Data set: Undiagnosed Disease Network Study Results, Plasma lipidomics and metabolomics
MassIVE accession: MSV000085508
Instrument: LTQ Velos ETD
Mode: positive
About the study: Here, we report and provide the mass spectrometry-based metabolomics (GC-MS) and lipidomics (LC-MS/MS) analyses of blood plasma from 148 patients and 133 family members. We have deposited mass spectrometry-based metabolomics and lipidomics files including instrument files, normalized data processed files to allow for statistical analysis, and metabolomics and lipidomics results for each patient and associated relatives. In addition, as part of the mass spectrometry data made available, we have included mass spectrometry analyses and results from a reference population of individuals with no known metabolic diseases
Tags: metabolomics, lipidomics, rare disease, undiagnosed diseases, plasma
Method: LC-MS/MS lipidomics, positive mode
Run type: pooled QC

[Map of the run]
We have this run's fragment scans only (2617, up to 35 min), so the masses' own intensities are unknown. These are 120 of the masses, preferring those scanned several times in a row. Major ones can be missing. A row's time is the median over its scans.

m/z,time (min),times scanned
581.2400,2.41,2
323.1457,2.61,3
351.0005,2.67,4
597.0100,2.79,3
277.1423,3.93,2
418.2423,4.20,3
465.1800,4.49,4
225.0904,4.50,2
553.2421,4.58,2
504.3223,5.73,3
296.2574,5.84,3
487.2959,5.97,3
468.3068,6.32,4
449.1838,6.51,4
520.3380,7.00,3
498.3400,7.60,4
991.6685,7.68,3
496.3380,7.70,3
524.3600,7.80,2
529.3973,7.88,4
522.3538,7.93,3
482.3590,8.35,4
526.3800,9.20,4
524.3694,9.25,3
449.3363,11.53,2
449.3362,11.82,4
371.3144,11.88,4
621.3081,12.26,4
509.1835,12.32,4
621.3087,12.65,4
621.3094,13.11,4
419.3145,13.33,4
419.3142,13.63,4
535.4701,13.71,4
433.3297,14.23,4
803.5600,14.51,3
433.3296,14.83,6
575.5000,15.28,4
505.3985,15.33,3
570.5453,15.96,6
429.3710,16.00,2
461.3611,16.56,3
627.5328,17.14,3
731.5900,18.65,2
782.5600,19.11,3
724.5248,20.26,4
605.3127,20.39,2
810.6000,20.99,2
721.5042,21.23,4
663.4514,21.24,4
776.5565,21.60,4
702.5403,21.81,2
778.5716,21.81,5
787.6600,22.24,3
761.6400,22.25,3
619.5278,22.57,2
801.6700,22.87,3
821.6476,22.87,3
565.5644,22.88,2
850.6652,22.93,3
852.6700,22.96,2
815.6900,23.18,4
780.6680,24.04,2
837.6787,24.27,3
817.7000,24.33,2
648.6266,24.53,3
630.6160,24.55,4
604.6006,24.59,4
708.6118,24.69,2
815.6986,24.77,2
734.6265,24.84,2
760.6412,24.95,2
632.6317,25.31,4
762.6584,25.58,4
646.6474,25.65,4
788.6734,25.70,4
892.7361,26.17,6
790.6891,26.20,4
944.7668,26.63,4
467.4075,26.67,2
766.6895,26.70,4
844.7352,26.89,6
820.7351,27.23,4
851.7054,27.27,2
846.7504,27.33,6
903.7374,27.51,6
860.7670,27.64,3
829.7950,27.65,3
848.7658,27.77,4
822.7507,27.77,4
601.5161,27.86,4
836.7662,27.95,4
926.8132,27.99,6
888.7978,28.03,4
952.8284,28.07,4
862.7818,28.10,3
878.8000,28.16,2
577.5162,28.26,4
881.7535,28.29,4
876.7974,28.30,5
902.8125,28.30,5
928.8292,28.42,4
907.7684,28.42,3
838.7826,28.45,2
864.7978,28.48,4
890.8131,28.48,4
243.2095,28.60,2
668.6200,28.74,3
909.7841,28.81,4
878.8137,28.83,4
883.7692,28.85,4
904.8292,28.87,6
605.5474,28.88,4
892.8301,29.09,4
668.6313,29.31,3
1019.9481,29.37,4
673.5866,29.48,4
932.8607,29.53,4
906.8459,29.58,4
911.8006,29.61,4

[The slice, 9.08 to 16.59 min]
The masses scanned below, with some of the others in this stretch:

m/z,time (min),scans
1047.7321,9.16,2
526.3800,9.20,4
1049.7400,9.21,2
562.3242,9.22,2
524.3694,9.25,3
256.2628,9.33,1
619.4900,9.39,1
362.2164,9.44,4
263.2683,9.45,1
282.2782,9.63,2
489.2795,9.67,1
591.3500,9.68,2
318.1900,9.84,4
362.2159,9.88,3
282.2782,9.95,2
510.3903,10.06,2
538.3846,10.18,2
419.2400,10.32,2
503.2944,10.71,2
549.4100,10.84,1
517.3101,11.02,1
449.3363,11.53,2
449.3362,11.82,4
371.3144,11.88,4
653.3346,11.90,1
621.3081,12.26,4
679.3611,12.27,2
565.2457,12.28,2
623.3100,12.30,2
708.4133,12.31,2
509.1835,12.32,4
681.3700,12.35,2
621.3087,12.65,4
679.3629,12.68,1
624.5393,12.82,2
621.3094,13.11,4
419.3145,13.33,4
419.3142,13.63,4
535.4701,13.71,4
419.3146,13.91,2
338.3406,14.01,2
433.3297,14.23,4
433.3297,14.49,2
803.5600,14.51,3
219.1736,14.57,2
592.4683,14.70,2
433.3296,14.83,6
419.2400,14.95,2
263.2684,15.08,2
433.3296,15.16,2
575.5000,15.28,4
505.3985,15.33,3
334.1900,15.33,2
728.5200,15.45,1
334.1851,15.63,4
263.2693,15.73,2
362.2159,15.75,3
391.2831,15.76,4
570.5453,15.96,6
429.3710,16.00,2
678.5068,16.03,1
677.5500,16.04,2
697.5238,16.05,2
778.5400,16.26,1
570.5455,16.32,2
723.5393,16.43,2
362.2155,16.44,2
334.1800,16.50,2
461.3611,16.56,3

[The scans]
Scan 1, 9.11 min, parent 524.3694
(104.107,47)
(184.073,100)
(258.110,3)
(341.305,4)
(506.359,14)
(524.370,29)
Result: Level 3: LPC 18:0 | C26H54NO7P | [M+H]+.

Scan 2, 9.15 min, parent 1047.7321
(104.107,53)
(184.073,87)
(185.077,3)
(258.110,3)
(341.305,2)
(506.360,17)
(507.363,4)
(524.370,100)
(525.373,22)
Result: Composition C52H109N2O14P2+; not identified further.

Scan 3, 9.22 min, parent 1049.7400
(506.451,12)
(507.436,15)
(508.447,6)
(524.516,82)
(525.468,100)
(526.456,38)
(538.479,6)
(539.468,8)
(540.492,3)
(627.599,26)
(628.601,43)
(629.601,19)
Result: Tentative composition C52H109N2O14P2+. What was isolated is the M+2 isotope of that ion.

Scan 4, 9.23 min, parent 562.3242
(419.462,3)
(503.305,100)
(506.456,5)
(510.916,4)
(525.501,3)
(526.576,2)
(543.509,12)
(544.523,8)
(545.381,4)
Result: Comes out with scan 1, and together they fit one molecule, C26H54NO7P, as [M+H]+ there and [M+K]+ here. That would make the ion C26H54KNO7P+.

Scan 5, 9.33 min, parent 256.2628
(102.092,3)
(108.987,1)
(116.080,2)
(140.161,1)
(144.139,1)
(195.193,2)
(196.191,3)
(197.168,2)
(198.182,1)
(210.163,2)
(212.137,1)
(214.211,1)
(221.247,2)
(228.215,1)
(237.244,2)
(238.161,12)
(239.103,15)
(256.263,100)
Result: Tentative composition C16H34NO+. A better scan would help confirm this.

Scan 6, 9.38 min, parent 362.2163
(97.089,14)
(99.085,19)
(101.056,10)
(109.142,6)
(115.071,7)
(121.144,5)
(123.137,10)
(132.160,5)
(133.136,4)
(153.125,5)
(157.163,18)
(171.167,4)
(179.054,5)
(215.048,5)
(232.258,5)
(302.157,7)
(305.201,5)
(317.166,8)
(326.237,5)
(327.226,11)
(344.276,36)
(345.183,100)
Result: Composition C17H32NO7+; not identified further. A better scan would help confirm this.

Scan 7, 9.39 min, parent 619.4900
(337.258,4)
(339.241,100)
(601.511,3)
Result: Tentative composition C36H68NaO6+. A better scan would help confirm this.

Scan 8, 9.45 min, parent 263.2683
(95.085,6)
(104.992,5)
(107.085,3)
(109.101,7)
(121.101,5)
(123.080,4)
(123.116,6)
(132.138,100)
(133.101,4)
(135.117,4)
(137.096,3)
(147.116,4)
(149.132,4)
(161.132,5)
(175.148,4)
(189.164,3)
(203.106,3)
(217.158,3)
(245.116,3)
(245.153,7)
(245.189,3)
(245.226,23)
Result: Tentative composition C14H35N2O2+.

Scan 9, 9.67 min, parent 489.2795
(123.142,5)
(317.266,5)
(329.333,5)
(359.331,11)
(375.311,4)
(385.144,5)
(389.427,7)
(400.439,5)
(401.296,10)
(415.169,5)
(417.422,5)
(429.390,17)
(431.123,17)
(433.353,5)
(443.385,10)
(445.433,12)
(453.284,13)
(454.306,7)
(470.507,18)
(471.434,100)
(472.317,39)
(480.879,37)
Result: Tentative composition C26H42NaO7+. A better scan would help confirm this. Much of the strong signal is not assigned to this ion.

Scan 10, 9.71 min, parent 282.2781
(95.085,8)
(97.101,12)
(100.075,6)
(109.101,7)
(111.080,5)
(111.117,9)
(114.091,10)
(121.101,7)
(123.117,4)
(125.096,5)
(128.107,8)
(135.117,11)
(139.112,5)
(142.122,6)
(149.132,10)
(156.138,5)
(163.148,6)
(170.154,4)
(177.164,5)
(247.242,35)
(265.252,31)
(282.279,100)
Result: Tentatively the lipid FA 18:1 amide (C18H35NO, [M+H]+).

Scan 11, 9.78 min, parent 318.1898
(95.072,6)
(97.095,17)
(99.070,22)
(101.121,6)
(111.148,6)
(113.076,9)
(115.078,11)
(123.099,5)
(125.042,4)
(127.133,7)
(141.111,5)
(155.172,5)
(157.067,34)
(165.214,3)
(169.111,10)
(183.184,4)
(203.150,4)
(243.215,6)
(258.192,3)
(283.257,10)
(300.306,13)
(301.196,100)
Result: Composition C15H28NO6+; not identified further. A better scan would help confirm this. Much of the strong signal is not assigned to this ion.

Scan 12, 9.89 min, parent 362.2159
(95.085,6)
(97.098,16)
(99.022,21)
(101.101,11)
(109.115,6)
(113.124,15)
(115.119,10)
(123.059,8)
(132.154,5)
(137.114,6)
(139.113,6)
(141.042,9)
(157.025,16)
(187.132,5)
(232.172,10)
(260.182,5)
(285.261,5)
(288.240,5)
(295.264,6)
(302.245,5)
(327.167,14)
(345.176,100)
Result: Tentative composition C17H32NO7+.

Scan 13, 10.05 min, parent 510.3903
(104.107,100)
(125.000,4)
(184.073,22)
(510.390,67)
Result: Likely the lipid LPC O-18:0 (C26H56NO6P, [M+H]+).

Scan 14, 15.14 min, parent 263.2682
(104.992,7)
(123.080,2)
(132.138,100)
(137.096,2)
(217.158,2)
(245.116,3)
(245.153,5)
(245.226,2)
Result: Tentative composition C14H35N2O2+.

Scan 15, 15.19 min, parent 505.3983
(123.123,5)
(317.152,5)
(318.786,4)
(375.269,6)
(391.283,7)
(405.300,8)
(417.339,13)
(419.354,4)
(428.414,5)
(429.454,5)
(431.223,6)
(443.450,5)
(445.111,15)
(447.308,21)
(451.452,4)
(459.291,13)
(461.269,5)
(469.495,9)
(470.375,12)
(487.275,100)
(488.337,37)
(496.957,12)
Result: Tentative composition C30H53N2O4+. A better scan would help confirm this. Much of the strong signal is not assigned to this ion.

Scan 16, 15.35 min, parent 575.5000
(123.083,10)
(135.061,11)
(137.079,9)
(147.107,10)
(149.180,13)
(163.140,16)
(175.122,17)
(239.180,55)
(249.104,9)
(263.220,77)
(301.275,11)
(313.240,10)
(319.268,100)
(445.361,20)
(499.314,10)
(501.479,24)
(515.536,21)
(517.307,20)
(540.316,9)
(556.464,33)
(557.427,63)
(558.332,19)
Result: Tentative composition C37H67O4+. A better scan would help confirm this.

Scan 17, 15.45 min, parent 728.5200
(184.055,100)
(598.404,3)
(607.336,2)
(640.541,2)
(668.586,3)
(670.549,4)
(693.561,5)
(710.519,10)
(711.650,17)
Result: Tentative composition C40H75NO8P+. A better scan would help confirm this. Much of the strong signal is not assigned to this ion.

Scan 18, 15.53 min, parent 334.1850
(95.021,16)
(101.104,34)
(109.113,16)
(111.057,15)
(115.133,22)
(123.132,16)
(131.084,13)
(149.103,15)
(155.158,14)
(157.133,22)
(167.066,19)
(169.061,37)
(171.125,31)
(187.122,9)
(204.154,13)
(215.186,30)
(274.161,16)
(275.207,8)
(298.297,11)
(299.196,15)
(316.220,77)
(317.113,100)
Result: Tentative composition C15H28NO7+. A better scan would help confirm this. Much of the strong signal is not assigned to this ion.

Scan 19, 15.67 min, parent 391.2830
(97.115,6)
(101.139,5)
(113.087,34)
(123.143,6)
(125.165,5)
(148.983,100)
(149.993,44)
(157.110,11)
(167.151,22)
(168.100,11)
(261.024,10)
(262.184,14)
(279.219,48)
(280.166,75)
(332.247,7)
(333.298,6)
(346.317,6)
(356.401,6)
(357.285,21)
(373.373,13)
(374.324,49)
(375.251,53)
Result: Tentative composition C24H39O4+. A better scan would help confirm this. Much of the strong signal is not assigned to this ion.

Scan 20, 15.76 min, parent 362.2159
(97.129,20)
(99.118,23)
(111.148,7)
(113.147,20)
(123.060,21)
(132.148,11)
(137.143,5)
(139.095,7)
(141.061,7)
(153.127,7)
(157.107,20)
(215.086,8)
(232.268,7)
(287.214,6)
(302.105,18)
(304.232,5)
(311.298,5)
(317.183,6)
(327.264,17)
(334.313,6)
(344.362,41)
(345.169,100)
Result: Composition C17H32NO7+; not identified further. A better scan would help confirm this. Much of the strong signal is not assigned to this ion.

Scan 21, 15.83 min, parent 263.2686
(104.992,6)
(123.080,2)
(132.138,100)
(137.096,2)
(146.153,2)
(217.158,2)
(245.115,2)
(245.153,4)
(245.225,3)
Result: Tentative composition C14H35N2O2+.

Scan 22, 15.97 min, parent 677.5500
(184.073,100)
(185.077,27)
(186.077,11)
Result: Reads as inorganic or metal-containing ion. A better scan would help confirm this.

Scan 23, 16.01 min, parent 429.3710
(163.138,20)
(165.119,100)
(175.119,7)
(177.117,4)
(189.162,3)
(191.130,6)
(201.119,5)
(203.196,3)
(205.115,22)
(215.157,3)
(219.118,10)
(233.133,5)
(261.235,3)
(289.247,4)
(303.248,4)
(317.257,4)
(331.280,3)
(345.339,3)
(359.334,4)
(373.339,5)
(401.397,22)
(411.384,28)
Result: Composition C29H49O2+; not identified further. A better scan would help confirm this. Much of the strong signal is not assigned to this ion.

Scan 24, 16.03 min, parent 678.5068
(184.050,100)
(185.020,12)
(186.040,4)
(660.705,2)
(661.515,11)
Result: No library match. Formula candidates: C36H73NO8P+ 0.09.

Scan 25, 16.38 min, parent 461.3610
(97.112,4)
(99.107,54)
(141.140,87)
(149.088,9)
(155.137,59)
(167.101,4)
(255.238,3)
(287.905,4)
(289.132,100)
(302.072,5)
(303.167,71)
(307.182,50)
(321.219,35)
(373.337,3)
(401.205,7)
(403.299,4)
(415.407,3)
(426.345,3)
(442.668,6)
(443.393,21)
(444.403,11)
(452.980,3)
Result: Composition C29H49O4+; not identified further. A better scan would help confirm this. Much of the strong signal is not assigned to this ion.

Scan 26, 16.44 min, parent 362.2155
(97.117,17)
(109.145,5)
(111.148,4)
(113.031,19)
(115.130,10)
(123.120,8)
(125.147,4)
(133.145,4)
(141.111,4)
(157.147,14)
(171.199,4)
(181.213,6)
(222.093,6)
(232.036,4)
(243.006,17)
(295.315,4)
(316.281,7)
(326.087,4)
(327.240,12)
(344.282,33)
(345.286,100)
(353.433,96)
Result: Composition C17H32NO7+; not identified further. A better scan would help confirm this. Much of the strong signal is not assigned to this ion.

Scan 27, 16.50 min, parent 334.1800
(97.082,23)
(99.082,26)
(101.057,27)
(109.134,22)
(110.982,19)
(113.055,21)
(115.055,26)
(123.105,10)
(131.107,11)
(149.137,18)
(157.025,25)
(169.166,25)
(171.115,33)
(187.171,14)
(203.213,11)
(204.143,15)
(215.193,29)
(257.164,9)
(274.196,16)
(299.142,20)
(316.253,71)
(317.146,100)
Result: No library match. No confident formula. Precursor loses H2O + NH3 to 299.142. By mass alone: 131.107 C7H15O2+.

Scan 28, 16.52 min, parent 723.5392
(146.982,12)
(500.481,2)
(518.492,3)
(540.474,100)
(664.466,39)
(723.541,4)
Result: Tentatively the lipid SM 34:2;O2 (C39H77N2O6P, [M+Na]+).

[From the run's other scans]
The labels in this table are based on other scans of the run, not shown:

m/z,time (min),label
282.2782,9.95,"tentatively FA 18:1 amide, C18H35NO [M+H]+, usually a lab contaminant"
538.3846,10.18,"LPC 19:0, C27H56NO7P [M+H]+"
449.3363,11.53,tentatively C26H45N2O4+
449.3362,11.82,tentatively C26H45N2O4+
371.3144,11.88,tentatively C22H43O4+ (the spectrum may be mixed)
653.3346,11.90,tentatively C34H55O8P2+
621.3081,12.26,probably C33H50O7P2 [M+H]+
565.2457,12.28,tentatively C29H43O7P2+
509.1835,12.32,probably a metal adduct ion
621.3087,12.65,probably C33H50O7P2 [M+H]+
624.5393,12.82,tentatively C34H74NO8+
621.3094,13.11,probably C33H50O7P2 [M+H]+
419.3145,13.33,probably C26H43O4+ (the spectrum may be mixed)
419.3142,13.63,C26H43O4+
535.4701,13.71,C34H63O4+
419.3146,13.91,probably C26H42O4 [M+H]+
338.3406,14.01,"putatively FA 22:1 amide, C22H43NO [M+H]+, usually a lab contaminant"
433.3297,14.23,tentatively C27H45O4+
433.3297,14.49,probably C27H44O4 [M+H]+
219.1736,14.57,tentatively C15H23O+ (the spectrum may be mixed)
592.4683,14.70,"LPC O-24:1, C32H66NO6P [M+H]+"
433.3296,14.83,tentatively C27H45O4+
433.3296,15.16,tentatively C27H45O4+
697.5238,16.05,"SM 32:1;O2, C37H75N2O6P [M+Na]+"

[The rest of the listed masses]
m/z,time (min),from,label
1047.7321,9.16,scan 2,C52H109N2O14P2+
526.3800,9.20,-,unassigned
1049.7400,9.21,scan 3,perhaps an isotope peak of C52H109N2O14P2+
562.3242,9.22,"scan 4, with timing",probably [M+K]+ of the molecule that gives 524.3694 (LPC 18:0)
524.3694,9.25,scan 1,"LPC 18:0, C26H54NO7P [M+H]+"
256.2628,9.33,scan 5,tentatively C16H34NO+
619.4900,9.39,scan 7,tentatively C36H68NaO6+
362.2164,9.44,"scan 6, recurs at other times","probably C17H32NO7+ (perhaps background, or a peak's tail)"
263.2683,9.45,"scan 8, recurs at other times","tentatively C14H35N2O2+ (perhaps background, or a peak's tail)"
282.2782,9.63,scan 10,"tentatively FA 18:1 amide, C18H35NO [M+H]+, usually a lab contaminant"
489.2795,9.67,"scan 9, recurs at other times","tentatively C26H42NaO7+ (the spectrum may be mixed) (perhaps background, or a peak's tail)"
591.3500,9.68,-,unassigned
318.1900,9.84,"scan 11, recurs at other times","probably C15H28NO6+ (the spectrum may be mixed) (perhaps background, or a peak's tail)"
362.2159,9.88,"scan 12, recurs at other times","tentatively C17H32NO7+ (perhaps background, or a peak's tail)"
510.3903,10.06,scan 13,"likely LPC O-18:0, C26H56NO6P [M+H]+"
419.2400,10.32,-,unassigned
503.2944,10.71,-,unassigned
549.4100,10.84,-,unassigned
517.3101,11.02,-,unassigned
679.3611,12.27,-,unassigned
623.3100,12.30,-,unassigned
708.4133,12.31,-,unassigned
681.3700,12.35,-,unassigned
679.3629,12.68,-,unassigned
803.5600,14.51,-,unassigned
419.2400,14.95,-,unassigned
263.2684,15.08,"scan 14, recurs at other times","tentatively C14H35N2O2+ (perhaps background, or a peak's tail)"
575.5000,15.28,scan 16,tentatively C37H67O4+
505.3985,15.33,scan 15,tentatively C30H53N2O4+ (the spectrum may be mixed)
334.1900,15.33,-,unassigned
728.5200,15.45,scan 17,tentatively C40H75NO8P+ (the spectrum may be mixed)
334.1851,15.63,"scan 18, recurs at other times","tentatively C15H28NO7+ (the spectrum may be mixed) (perhaps background, or a peak's tail)"
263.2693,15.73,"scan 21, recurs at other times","tentatively C14H35N2O2+ (perhaps background, or a peak's tail)"
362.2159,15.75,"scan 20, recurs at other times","probably C17H32NO7+ (the spectrum may be mixed) (perhaps background, or a peak's tail)"
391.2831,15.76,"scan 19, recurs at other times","tentatively C24H39O4+ (the spectrum may be mixed) (perhaps background, or a peak's tail)"
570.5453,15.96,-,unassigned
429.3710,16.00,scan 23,probably C29H49O2+ (the spectrum may be mixed)
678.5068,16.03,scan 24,unassigned
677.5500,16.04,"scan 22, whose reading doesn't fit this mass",unassigned
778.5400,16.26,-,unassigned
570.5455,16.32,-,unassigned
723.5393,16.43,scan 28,"tentatively SM 34:2;O2, C39H77N2O6P [M+Na]+"
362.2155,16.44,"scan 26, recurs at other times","probably C17H32NO7+ (the spectrum may be mixed) (perhaps background, or a peak's tail)"
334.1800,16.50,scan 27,unassigned
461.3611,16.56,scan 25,probably C29H49O4+ (the spectrum may be mixed)

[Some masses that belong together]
- At 9.25 min, 2 masses probably come from one molecule, LPC 18:0 (C26H54NO7P): 524.3694 [M+H]+ and 562.3242 [M+K]+.